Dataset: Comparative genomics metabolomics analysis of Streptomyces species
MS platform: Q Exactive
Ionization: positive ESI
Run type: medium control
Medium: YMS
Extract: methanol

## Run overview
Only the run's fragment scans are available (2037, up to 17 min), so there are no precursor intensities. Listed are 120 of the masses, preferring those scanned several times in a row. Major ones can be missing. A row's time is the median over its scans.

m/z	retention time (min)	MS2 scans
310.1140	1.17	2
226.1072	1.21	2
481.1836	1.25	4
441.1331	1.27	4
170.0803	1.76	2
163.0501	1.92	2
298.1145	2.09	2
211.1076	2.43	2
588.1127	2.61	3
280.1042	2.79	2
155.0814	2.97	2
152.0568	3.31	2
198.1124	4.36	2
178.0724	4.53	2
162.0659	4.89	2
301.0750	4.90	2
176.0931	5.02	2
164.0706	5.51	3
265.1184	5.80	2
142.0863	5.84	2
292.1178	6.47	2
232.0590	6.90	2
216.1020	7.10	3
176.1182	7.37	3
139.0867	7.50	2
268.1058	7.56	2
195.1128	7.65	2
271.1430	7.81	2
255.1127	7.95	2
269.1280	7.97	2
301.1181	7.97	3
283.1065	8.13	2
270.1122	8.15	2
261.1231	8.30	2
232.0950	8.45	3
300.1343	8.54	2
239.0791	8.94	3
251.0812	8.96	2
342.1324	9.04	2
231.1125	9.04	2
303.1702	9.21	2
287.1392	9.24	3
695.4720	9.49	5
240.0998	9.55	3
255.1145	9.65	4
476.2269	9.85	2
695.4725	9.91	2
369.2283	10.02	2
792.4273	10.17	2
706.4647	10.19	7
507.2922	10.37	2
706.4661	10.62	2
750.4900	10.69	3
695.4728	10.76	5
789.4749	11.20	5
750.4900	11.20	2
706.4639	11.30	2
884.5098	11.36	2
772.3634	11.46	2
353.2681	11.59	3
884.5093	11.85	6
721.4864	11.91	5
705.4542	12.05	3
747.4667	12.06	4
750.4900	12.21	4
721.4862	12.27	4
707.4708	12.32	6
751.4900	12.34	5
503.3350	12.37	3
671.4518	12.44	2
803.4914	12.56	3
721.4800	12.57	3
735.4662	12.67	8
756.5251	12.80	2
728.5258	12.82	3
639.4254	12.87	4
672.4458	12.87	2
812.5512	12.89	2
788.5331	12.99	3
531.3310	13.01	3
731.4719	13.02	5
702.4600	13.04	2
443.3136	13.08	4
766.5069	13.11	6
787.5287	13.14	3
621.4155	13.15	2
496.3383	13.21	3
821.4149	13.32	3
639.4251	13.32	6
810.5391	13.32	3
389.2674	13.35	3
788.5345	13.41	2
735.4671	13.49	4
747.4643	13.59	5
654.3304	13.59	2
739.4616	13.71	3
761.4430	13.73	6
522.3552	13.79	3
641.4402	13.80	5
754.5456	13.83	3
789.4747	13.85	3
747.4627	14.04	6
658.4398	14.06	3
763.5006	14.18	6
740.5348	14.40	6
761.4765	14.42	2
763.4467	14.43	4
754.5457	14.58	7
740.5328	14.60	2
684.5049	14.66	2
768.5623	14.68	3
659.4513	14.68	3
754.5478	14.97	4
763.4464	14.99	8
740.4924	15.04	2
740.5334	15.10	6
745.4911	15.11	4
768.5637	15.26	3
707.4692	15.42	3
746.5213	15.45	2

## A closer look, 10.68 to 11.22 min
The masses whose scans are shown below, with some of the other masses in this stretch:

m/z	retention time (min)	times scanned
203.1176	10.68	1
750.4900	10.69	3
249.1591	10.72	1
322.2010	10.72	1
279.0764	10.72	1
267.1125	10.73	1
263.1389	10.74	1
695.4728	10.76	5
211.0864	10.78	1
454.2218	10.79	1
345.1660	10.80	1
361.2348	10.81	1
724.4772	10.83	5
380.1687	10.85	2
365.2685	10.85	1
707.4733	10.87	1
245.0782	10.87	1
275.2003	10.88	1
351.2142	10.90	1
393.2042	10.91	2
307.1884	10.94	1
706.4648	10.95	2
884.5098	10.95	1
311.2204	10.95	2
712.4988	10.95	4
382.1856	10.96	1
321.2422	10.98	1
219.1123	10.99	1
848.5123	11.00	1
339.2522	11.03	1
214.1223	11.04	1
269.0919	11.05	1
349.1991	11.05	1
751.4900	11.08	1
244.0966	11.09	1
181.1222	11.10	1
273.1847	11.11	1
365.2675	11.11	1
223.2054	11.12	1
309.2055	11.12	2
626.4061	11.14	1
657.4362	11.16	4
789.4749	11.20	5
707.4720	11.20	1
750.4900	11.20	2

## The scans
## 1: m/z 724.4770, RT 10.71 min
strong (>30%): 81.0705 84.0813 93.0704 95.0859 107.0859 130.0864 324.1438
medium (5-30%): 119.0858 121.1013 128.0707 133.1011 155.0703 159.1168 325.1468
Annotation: By mass alone: 159.1168 C12H15+, 155.0703 C8H11O3+, 133.1011 C10H13+, 130.0864 C6H12NO2+, 128.0707 C6H10NO2+, 121.1013 C9H13+, 119.0858 C9H11+, 107.0859 C8H11+, 95.0859 C7H11+, 93.0704 C7H9+, 84.0813 C5H10N+, 81.0705 C6H9+. Tentative formulas, best first: C43H66NO8+, score 0.37. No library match.

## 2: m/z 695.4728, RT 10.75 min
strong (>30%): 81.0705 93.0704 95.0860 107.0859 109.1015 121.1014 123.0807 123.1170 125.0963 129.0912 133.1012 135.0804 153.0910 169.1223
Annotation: Best ion formula, uncertain: C39H67O10+.
Annotated peaks:
81.0705 = C6H9+
93.0704 = C7H9+
95.0860 = C7H11+
107.0859 = C8H11+
109.1015 = C8H13+
121.1014 = C9H13+
123.0807 = C8H11O+
123.1170 = C9H15+
125.0963 = C8H13O+
129.0912 = C7H13O2+
133.1012 = C10H13+
135.0804 = C9H11O+
153.0910 = C9H13O2+
169.1223 = C10H17O2+
Structure candidates for C39H66O10 [M+H]+, most likely first:
0.06 CC1CC(C)C(O)(CO)OC1C1CC(C)C(C2(C)CCC(C3(C)CC(C)C4(OC(CC5CCC(C)C(C(C)C(=O)O)O5)CCC4C)O3)O2)O1
0.05 COC1CC(CC2CCC(C)C(C(C)C(=O)O)O2)OC2(OC(C)(C3CCC(C)(C4OC(C5OC(O)C(C)CC5C)CC4C)O3)CC2C)C1C
0.04 CC(=CC(C)C(=O)O)CCC(O)CC1CC(O)C(C)C2(O1)OC(C)(C1CCC(C)(C3OC(C4OC(CO)C(C)CC4C)CC3C)O1)CC2C
0.85 none of these

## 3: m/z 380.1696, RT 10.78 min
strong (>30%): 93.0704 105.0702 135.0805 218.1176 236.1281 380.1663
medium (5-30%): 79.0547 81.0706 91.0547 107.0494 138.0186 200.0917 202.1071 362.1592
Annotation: Likely formula C19H25NO7 ([M+H]+, ion C19H26NO7+).
Annotated peaks:
79.0547 = C6H7+
81.0706 = C6H9+
91.0547 = C7H7+
93.0704 = C7H9+
105.0702 = C8H9+
107.0494 = C7H7O+
135.0805 = C9H11O+
138.0186 = C6H4NO3+
200.0917 = C9H14NO4+ loss of C10H12O3
202.1071 = C9H16NO4+ loss of C10H10O3
218.1176 = C13H16NO2+ loss of C6H10O5
236.1281 = C13H18NO3+ loss of C6H8O4

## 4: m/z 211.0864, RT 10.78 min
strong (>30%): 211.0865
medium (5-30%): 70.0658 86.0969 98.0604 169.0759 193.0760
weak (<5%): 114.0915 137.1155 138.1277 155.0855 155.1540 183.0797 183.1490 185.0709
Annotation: Tentatively 1-acetyl beta carboline, CC(=O)c1nccc2c1[nH]c1ccccc12 (C13H10N2O, [M+H]+).

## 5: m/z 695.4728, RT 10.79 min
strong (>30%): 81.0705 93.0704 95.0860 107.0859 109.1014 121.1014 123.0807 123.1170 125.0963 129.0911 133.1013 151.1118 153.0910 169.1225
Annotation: Best ion formula, uncertain: C39H67O10+.
Annotated peaks:
81.0705 = C6H9+
93.0704 = C7H9+
95.0860 = C7H11+
107.0859 = C8H11+
109.1014 = C8H13+
121.1014 = C9H13+
123.0807 = C8H11O+
123.1170 = C9H15+
125.0963 = C8H13O+
129.0911 = C7H13O2+
133.1013 = C10H13+
151.1118 = C10H15O+
153.0910 = C9H13O2+
169.1225 = C10H17O2+
Structure candidates for C39H66O10 [M+H]+, most likely first:
0.06 CC1CC(C)C(O)(CO)OC1C1CC(C)C(C2(C)CCC(C3(C)CC(C)C4(OC(CC5CCC(C)C(C(C)C(=O)O)O5)CCC4C)O3)O2)O1
0.05 COC1CC(CC2CCC(C)C(C(C)C(=O)O)O2)OC2(OC(C)(C3CCC(C)(C4OC(C5OC(O)C(C)CC5C)CC4C)O3)CC2C)C1C
0.04 CC(=CC(C)C(=O)O)CCC(O)CC1CC(O)C(C)C2(O1)OC(C)(C1CCC(C)(C3OC(C4OC(CO)C(C)CC4C)CC3C)O1)CC2C
0.85 none of these

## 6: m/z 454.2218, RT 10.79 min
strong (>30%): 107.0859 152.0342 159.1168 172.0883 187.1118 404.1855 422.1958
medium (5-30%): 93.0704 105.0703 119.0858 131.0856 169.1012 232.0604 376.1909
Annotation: Ion formula C26H32NO6+; adduct and structure open.
Annotated peaks:
93.0704 = C7H9+
105.0703 = C8H9+
107.0859 = C8H11+
119.0858 = C9H11+
131.0856 = C10H11+
152.0342 = C7H6NO3+
159.1168 = C12H15+
169.1012 = C13H13+
172.0883 = C12H12O+•
187.1118 = C13H15O+
232.0604 = C12H10NO4+
376.1909 = C24H26NO3+ loss of C2H6O3
404.1855 = C25H26NO4+
422.1958 = C25H28NO5+ loss of CH4O

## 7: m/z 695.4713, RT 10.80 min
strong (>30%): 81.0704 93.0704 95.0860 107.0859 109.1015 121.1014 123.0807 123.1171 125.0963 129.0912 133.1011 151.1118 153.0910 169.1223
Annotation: Best ion formula, uncertain: C39H67O10+.
Annotated peaks:
81.0704 = C6H9+
93.0704 = C7H9+
95.0860 = C7H11+
107.0859 = C8H11+
109.1015 = C8H13+
121.1014 = C9H13+
123.0807 = C8H11O+
123.1171 = C9H15+
125.0963 = C8H13O+
129.0912 = C7H13O2+
133.1011 = C10H13+
151.1118 = C10H15O+
153.0910 = C9H13O2+
169.1223 = C10H17O2+
Structure candidates for C39H66O10 [M+H]+, most likely first:
0.06 CC1CC(C)C(O)(CO)OC1C1CC(C)C(C2(C)CCC(C3(C)CC(C)C4(OC(CC5CCC(C)C(C(C)C(=O)O)O5)CCC4C)O3)O2)O1
0.05 COC1CC(CC2CCC(C)C(C(C)C(=O)O)O2)OC2(OC(C)(C3CCC(C)(C4OC(C5OC(O)C(C)CC5C)CC4C)O3)CC2C)C1C
0.04 CC(=CC(C)C(=O)O)CCC(O)CC1CC(O)C(C)C2(O1)OC(C)(C1CCC(C)(C3OC(C4OC(CO)C(C)CC4C)CC3C)O1)CC2C
0.85 none of these

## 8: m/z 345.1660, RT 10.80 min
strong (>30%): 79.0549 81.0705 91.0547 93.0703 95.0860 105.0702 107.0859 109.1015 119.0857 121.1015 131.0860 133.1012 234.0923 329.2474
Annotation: Likely formula C18H26O5 ([M+Na]+, ion C18H26NaO5+).
Annotated peaks:
79.0549 = C6H7+
81.0705 = C6H9+
91.0547 = C7H7+
93.0703 = C7H9+
95.0860 = C7H11+
105.0702 = C8H9+
107.0859 = C8H11+
109.1015 = C8H13+
119.0857 = C9H11+
121.1015 = C9H13+
131.0860 = C10H11+
133.1012 = C10H13+

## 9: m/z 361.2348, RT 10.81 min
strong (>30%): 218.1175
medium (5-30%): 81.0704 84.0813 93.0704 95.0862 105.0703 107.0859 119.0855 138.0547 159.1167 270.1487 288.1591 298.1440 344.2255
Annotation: By mass alone: 159.1167 C12H15+, 138.0547 C7H8NO2+, 119.0855 C9H11+, 107.0859 C8H11+, 105.0703 C8H9+, 95.0862 C7H11+, 93.0704 C7H9+, 84.0813 C5H10N+, 81.0704 C6H9+. Formula: undetermined. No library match.

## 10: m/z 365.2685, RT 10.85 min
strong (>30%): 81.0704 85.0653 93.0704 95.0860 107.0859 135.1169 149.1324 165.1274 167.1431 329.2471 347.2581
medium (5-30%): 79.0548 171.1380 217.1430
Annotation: Best formula C22H36O4 as [M+H]+; not identified further.
Annotated peaks:
79.0548 = C6H7+
81.0704 = C6H9+
85.0653 = C5H9O+
93.0704 = C7H9+
95.0860 = C7H11+
107.0859 = C8H11+
135.1169 = C10H15+
149.1324 = C11H17+
165.1274 = C11H17O+
167.1431 = C11H19O+ loss of C11H18O3
171.1380 = C10H19O2+ loss of C12H18O2
217.1430 = C11H21O4+ loss of C11H16
329.2471 = C22H33O2+ loss of 2 H2O
347.2581 = C22H35O3+ loss of H2O

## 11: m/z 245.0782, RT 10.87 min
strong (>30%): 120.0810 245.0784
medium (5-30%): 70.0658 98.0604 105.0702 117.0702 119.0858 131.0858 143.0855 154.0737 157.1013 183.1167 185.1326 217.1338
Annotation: By mass alone: 143.0855 C11H11+, 131.0858 C10H11+, 119.0858 C9H11+, 117.0702 C9H9+, 105.0702 C8H9+, 98.0604 C5H8NO+. Formula: undetermined. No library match.

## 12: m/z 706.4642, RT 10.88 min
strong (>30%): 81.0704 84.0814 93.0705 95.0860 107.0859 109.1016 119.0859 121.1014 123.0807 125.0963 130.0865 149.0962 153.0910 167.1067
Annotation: Tentative formulas, best first: C36H69NO10P+, score 0.56; C38H64N3O9+, score 0.10. Under C36H69NO10P+: peaks explained: 167.1067 C10H15O2+, 153.0910 C9H13O2+, 149.0962 C10H13O+, 130.0865 C6H12NO2+, 125.0963 C8H13O+, 123.0807 C8H11O+, 121.1014 C9H13+, 119.0859 C9H11+, 109.1016 C8H13+, 107.0859 C8H11+, 95.0860 C7H11+, 93.0705 C7H9+, 84.0814 C5H10N+, 81.0704 C6H9+. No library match.

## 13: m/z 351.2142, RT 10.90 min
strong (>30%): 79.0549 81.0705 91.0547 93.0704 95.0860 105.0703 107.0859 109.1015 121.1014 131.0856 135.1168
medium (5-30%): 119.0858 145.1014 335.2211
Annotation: Best ion formula, uncertain: C18H32NaO5+.
Annotated peaks:
79.0549 = C6H7+
81.0705 = C6H9+
91.0547 = C7H7+
93.0704 = C7H9+
95.0860 = C7H11+
105.0703 = C8H9+
107.0859 = C8H11+
109.1015 = C8H13+
119.0858 = C9H11+
121.1014 = C9H13+
131.0856 = C10H11+
135.1168 = C10H15+
145.1014 = C11H13+

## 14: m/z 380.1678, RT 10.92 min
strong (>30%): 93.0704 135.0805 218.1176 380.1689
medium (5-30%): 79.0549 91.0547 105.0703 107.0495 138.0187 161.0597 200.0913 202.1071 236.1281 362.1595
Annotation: Tentative formulas, best first: C17H27NNaO7+, score 0.78. If right, neutral C17H27NO7, [M+Na]+. Under C17H27NNaO7+: fragments: 236.1281 C13H18NO3+, 218.1176 C13H16NO2+, 202.1071 C9H16NO4+, 200.0913 C9H14NO4+, 161.0597 C10H9O2+, 138.0187 C6H4NO3+, 135.0805 C9H11O+, 107.0495 C7H7O+, 105.0703 C8H9+, 93.0704 C7H9+, 91.0547 C7H7+, 79.0549 C6H7+. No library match.

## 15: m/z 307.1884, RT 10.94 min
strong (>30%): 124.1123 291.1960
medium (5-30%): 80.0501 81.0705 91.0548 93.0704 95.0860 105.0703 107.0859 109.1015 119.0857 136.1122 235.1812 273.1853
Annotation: Best ion formula, uncertain: C16H28NaO4+. Another ion of the same compound would help confirm this. Some main peaks are unassigned, so the spectrum may be mixed.

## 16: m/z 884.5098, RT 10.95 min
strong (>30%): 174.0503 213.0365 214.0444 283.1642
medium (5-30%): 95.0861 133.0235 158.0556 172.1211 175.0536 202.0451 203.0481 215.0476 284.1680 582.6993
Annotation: By mass alone: 95.0861 C7H11+. Formula: undetermined. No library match.

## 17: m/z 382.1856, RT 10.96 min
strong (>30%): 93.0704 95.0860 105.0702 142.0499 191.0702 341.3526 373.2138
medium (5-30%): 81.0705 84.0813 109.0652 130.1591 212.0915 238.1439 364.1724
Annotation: Best ion formula, uncertain: C19H28NO7+.
Annotated peaks:
81.0705 = C6H9+
84.0813 = C5H10N+
93.0704 = C7H9+
95.0860 = C7H11+
105.0702 = C8H9+
109.0652 = C7H9O+
130.1591 = C8H20N+
142.0499 = C6H8NO3+
191.0702 = C11H11O3+ loss of C8H17NO4
212.0915 = C10H14NO4+ loss of C9H14O3
238.1439 = C13H20NO3+ loss of C6H8O4

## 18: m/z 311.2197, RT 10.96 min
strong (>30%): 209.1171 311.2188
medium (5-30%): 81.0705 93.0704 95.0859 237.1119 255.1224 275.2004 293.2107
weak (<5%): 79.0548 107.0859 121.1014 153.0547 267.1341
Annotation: Losses from the precursor: H2O to 293.2107. By mass alone: 107.0859 C8H11+, 95.0859 C7H11+, 93.0704 C7H9+, 81.0705 C6H9+, 79.0548 C6H7+. Formula: undetermined. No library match.

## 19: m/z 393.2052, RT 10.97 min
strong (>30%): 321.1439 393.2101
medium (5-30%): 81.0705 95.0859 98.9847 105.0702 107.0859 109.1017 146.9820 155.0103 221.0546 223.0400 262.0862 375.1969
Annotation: By mass alone: 109.1017 C8H13+, 107.0859 C8H11+, 105.0702 C8H9+, 95.0859 C7H11+, 81.0705 C6H9+. Formula: undetermined. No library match.

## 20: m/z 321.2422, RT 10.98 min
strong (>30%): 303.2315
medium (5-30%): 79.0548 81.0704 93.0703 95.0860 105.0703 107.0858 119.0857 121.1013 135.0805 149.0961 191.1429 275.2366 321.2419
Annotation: Tentatively 12,15-Epoxy-13,14-dimethyloctadeca-12,14,16-trienoic acid, CC=Cc1oc(CCCCCCCCCCC(=O)O)c(C)c1C or a related isomer (C20H32O3, [M+H]+).
Annotated peaks:
79.0548 = C6H7+
81.0704 = C6H9+
93.0703 = C7H9+
95.0860 = C7H11+
105.0703 = C8H9+
107.0858 = C8H11+
119.0857 = C9H11+
121.1013 = C9H13+
135.0805 = C9H11O+ loss of C11H22O2
149.0961 = C10H13O+ loss of C10H20O2
191.1429 = C13H19O+ loss of C7H14O2
275.2366 = C19H31O+ loss of CH2O2
303.2315 = C20H31O2+ loss of H2O
321.2419 = precursor

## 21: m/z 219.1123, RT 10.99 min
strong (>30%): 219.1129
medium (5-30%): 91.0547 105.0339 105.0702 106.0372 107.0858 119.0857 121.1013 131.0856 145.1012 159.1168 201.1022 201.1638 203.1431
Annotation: Best ion formula, uncertain: C12H15N2O2+.
Annotated peaks:
91.0547 = C7H7+ loss of C5H8N2O2
105.0339 = C7H5O+ loss of C5H10N2O
105.0702 = C8H9+ loss of C4H6N2O2
107.0858 = C8H11+ loss of C4H4N2O2
119.0857 = C9H11+ loss of C3H4N2O2
121.1013 = C9H13+ loss of C3H2N2O2
131.0856 = C10H11+ loss of C2H4N2O2
145.1012 = C11H13+ loss of CH2N2O2
201.1022 = C12H13N2O+ loss of H2O
219.1129 = precursor

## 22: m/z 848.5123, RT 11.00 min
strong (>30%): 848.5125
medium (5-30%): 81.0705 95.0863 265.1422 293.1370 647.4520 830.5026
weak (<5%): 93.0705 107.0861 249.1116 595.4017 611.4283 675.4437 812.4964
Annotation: Losses from the precursor: H2O to 830.5026. By mass alone: 107.0861 C8H11+, 93.0705 C7H9+, 81.0705 C6H9+. Formula: undetermined. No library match.

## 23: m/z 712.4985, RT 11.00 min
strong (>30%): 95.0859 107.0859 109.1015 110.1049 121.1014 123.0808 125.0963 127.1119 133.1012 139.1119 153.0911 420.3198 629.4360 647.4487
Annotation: Tentatively CC1CC(C)C(O)(CO)OC1C1CC(C)C(C2(C)CCC(C3(C)CC(C)C4(OC(CC5CCC(C)C(C(C)C(=O)O)O5)CCC4C)O3)O2)O1 or a related isomer (C39H66O10, [M+NH4]+).
Annotated peaks:
95.0859 = C7H11+
107.0859 = C8H11+
109.1015 = C8H13+
121.1014 = C9H13+
123.0808 = C8H11O+
125.0963 = C8H13O+
127.1119 = C8H15O+
133.1012 = C10H13+
139.1119 = C9H15O+
153.0911 = C9H13O2+
Structure candidates for C39H66O10 [M+NH4]+, most likely first:
0.07 CC1CC(C)C(O)(CO)OC1C1CC(C)C(C2(C)CCC(C3(C)CC(C)C4(OC(CC5CCC(C)C(C(C)C(=O)O)O5)CCC4C)O3)O2)O1
0.06 COC1CC(CC2CCC(C)C(C(C)C(=O)O)O2)OC2(OC(C)(C3CCC(C)(C4OC(C5OC(O)C(C)CC5C)CC4C)O3)CC2C)C1C
0.87 none of these

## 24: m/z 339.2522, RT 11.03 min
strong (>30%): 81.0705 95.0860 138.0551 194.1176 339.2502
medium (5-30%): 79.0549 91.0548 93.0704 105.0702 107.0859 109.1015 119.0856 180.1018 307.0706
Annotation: By mass alone: 138.0551 C7H8NO2+, 119.0856 C9H11+, 109.1015 C8H13+, 107.0859 C8H11+, 105.0702 C8H9+, 95.0860 C7H11+, 93.0704 C7H9+, 91.0548 C7H7+, 81.0705 C6H9+, 79.0549 C6H7+. Formula: undetermined. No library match.

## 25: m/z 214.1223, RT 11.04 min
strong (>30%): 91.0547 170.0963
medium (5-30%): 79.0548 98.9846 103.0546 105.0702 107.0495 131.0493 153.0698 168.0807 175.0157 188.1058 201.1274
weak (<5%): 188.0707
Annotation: Likely formula C14H15NO ([M+H]+, ion C14H16NO+).
Annotated peaks:
79.0548 = C6H7+ loss of C8H9NO
91.0547 = C7H7+ loss of C7H9NO
103.0546 = C8H7+ loss of C6H9NO
105.0702 = C8H9+ loss of C6H7NO
107.0495 = C7H7O+ loss of C7H9N
131.0493 = C9H7O+ loss of C5H9N
153.0698 = C12H9+ loss of C2H7NO
168.0807 = C12H10N+ loss of C2H6O
170.0963 = C12H12N+ loss of C2H4O

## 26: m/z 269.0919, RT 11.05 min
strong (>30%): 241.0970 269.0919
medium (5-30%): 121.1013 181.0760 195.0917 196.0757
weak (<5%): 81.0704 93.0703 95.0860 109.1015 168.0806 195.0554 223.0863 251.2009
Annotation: Ion formula C15H13N2O3+; adduct and structure open.
Annotated peaks:
181.0760 = C12H9N2+ loss of C3H4O3
195.0917 = C13H11N2+ loss of C2H2O3
196.0757 = C13H10NO+ loss of C2H3NO2
241.0970 = C14H13N2O2+ loss of CO
269.0919 = precursor

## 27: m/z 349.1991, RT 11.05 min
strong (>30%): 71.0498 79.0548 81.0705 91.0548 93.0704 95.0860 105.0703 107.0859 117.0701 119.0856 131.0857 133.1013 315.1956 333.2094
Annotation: By mass alone: 133.1013 C10H13+, 131.0857 C10H11+, 119.0856 C9H11+, 117.0701 C9H9+, 107.0859 C8H11+, 105.0703 C8H9+, 95.0860 C7H11+, 93.0704 C7H9+, 91.0548 C7H7+, 81.0705 C6H9+, 79.0548 C6H7+. Formula: undetermined. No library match.

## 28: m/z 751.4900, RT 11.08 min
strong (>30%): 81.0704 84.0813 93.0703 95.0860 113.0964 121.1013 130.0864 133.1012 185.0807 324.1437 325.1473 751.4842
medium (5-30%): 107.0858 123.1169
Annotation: By mass alone: 133.1012 C10H13+, 130.0864 C6H12NO2+, 123.1169 C9H15+, 121.1013 C9H13+, 113.0964 C7H13O+, 107.0858 C8H11+, 95.0860 C7H11+, 93.0703 C7H9+, 84.0813 C5H10N+, 81.0704 C6H9+. Formula: undetermined. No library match.

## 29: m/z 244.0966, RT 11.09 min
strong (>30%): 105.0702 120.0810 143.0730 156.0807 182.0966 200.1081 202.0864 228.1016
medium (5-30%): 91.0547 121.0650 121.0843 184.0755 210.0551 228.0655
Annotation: Ion formula C14H14NO3+; adduct and structure open.
Annotated peaks:
91.0547 = C7H7+ loss of C7H7NO3
105.0702 = C8H9+ loss of C6H5NO3
120.0810 = C8H10N+ loss of C6H4O3
121.0650 = C8H9O+ loss of C6H5NO2
143.0730 = C10H9N+•
156.0807 = C11H10N+ loss of C3H4O3
182.0966 = C13H12N+ loss of CH2O3
184.0755 = C12H10NO+ loss of C2H4O2
200.1081 = C13H14NO+ loss of CO2
202.0864 = C12H12NO2+ loss of C2H2O
210.0551 = C13H8NO2+
228.0655 = C13H10NO3+ loss of CH4

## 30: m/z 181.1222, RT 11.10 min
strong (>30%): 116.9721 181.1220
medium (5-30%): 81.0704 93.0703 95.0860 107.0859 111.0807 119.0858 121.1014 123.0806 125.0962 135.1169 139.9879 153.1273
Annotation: Likely formula C11H16O2 ([M+H]+, ion C11H17O2+).
Annotated peaks:
81.0704 = C6H9+ loss of C5H8O2
93.0703 = C7H9+ loss of C4H8O2
95.0860 = C7H11+ loss of C4H6O2
107.0859 = C8H11+ loss of C3H6O2
111.0807 = C7H11O+ loss of C4H6O
119.0858 = C9H11+ loss of C2H6O2
121.1014 = C9H13+ loss of C2H4O2
123.0806 = C8H11O+ loss of C3H6O
125.0962 = C8H13O+ loss of C3H4O
135.1169 = C10H15+ loss of CH2O2
153.1273 = C10H17O+ loss of CO
181.1220 = precursor

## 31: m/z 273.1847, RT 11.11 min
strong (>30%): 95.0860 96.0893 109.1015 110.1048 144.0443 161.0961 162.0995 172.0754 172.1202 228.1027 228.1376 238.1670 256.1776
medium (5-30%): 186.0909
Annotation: Ion formula C18H25O2+; adduct and structure open. This scan alone may not settle the call. Some main peaks are unassigned, so the spectrum may be mixed.

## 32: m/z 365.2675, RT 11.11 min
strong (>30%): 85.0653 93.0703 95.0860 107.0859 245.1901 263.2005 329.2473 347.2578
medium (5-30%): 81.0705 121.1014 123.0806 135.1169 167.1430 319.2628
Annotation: Ion formula C22H37O4+; adduct and structure open.
Annotated peaks:
81.0705 = C6H9+
85.0653 = C5H9O+
93.0703 = C7H9+
95.0860 = C7H11+
107.0859 = C8H11+
121.1014 = C9H13+
123.0806 = C8H11O+
135.1169 = C10H15+
167.1430 = C11H19O+ loss of C11H18O3
245.1901 = C17H25O+ loss of C5H12O3
263.2005 = C17H27O2+ loss of C5H10O2
319.2628 = C21H35O2+ loss of CH2O2
329.2473 = C22H33O2+ loss of 2 H2O
347.2578 = C22H35O3+ loss of H2O

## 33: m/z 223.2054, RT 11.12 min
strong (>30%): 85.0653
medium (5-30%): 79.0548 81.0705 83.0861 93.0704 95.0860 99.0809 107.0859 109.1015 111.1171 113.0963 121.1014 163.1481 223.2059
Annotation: Ion formula C15H27O+; adduct and structure open.
Annotated peaks:
79.0548 = C6H7+ loss of C9H20O
81.0705 = C6H9+ loss of C9H18O
83.0861 = C6H11+ loss of C9H16O
85.0653 = C5H9O+ loss of C10H18
93.0704 = C7H9+ loss of C8H18O
95.0860 = C7H11+ loss of C8H16O
99.0809 = C6H11O+ loss of C9H16
107.0859 = C8H11+ loss of C7H16O
109.1015 = C8H13+ loss of C7H14O
111.1171 = C8H15+ loss of C7H12O
113.0963 = C7H13O+ loss of C8H14
121.1014 = C9H13+ loss of C6H14O
163.1481 = C12H19+ loss of C3H8O
223.2059 = precursor

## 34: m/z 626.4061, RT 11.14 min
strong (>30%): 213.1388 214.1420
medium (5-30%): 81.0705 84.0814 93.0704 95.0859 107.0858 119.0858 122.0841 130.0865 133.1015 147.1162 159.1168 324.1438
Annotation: By mass alone: 159.1168 C12H15+, 133.1015 C10H13+, 130.0865 C6H12NO2+, 119.0858 C9H11+, 107.0858 C8H11+, 95.0859 C7H11+, 93.0704 C7H9+, 84.0814 C5H10N+, 81.0705 C6H9+. Formula: undetermined. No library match.

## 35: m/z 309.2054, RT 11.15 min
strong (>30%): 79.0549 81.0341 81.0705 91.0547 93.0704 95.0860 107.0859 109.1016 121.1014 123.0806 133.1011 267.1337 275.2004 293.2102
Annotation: Ion formula C18H29O4+; adduct and structure open.
Annotated peaks:
79.0549 = C6H7+
81.0341 = C5H5O+
81.0705 = C6H9+
91.0547 = C7H7+
93.0704 = C7H9+
95.0860 = C7H11+
107.0859 = C8H11+
109.1016 = C8H13+
121.1014 = C9H13+ loss of C9H16O4
123.0806 = C8H11O+ loss of C10H18O3
133.1011 = C10H13+ loss of C8H16O4

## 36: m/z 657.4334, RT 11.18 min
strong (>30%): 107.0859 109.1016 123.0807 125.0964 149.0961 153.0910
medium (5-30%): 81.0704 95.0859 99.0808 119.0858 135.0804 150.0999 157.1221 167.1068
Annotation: Tentatively C=CC=CCCC1OC2CCC3(C)OC4C(O)CC5(C)OC(CCC=C(C)C(C)=CC=O)C(C)CC5OC4CC3OC2CCC1(C)O or a related isomer (C39H60O8, [M+H]+).
Annotated peaks:
81.0704 = C6H9+
95.0859 = C7H11+
99.0808 = C6H11O+
107.0859 = C8H11+
109.1016 = C8H13+
119.0858 = C9H11+
123.0807 = C8H11O+
125.0964 = C8H13O+
135.0804 = C9H11O+
149.0961 = C10H13O+
153.0910 = C9H13O2+
157.1221 = C9H17O2+
167.1068 = C10H15O2+
Structure candidates for C39H60O8 [M+H]+, most likely first:
0.17 C=CC=CCCC1OC2CCC3(C)OC4C(O)CC5(C)OC(CCC=C(C)C(C)=CC=O)C(C)CC5OC4CC3OC2CCC1(C)O
0.10 C=CC=CCCC1CC(C)(O)CC2OC3CC4OC5CC(C)C(CCC=C(C)C(C)=CC=O)OC5(C)CC(O)C4OC3(C)CCC2O1
0.73 none of these

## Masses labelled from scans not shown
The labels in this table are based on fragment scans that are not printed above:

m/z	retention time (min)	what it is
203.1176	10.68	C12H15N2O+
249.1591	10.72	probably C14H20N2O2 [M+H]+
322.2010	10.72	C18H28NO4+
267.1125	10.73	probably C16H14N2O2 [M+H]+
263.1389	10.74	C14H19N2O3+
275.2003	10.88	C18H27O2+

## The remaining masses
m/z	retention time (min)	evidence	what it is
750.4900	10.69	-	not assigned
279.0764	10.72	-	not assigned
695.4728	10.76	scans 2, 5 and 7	tentatively C39H67O10+
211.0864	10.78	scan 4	tentatively 1-acetyl beta carboline, C13H10N2O [M+H]+
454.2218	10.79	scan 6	C26H32NO6+
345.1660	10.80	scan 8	probably C18H26O5 [M+Na]+
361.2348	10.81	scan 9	not assigned
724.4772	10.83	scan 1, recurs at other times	not assigned (perhaps background, or a peak's tail)
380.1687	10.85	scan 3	probably C19H25NO7 [M+H]+
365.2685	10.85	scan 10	probably C22H36O4 [M+H]+
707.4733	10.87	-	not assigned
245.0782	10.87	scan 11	not assigned
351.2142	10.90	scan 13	tentatively C18H32NaO5+
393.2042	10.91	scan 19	not assigned
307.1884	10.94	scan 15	tentatively C16H28NaO4+ (the spectrum may be mixed)
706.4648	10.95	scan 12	not assigned
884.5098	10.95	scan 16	not assigned
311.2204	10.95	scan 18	not assigned
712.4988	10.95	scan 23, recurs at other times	tentatively CC1CC(C)C(O)(CO)OC1C1CC(C)C(C2(C)CCC(C3(C)CC(C)C4(OC(CC5CCC(C)C(C(C)C(=O)O)O5)CCC4C)O3)O2)O1 or an isomer, C39H66O10 [M+NH4]+ (perhaps background, or a peak's tail)
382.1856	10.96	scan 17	tentatively C19H28NO7+
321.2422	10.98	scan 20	tentatively 12,15-Epoxy-13,14-dimethyloctadeca-12,14,16-trienoic acid or an isomer, C20H32O3 [M+H]+
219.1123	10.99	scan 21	tentatively C12H15N2O2+
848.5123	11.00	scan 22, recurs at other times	not assigned (perhaps background, or a peak's tail)
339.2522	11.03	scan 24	not assigned
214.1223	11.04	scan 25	probably C14H15NO [M+H]+
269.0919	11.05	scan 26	C15H13N2O3+
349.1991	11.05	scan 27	not assigned
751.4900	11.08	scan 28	not assigned
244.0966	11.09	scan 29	C14H14NO3+
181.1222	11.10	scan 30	probably C11H16O2 [M+H]+
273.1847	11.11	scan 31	probably C18H25O2+ (the spectrum may be mixed)
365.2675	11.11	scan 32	C22H37O4+
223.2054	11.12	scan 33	C15H27O+
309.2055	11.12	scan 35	C18H29O4+
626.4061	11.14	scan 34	not assigned
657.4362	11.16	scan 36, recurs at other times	tentatively C=CC=CCCC1OC2CCC3(C)OC4C(O)CC5(C)OC(CCC=C(C)C(C)=CC=O)C(C)CC5OC4CC3OC2CCC1(C)O or an isomer, C39H60O8 [M+H]+ (perhaps background, or a peak's tail)
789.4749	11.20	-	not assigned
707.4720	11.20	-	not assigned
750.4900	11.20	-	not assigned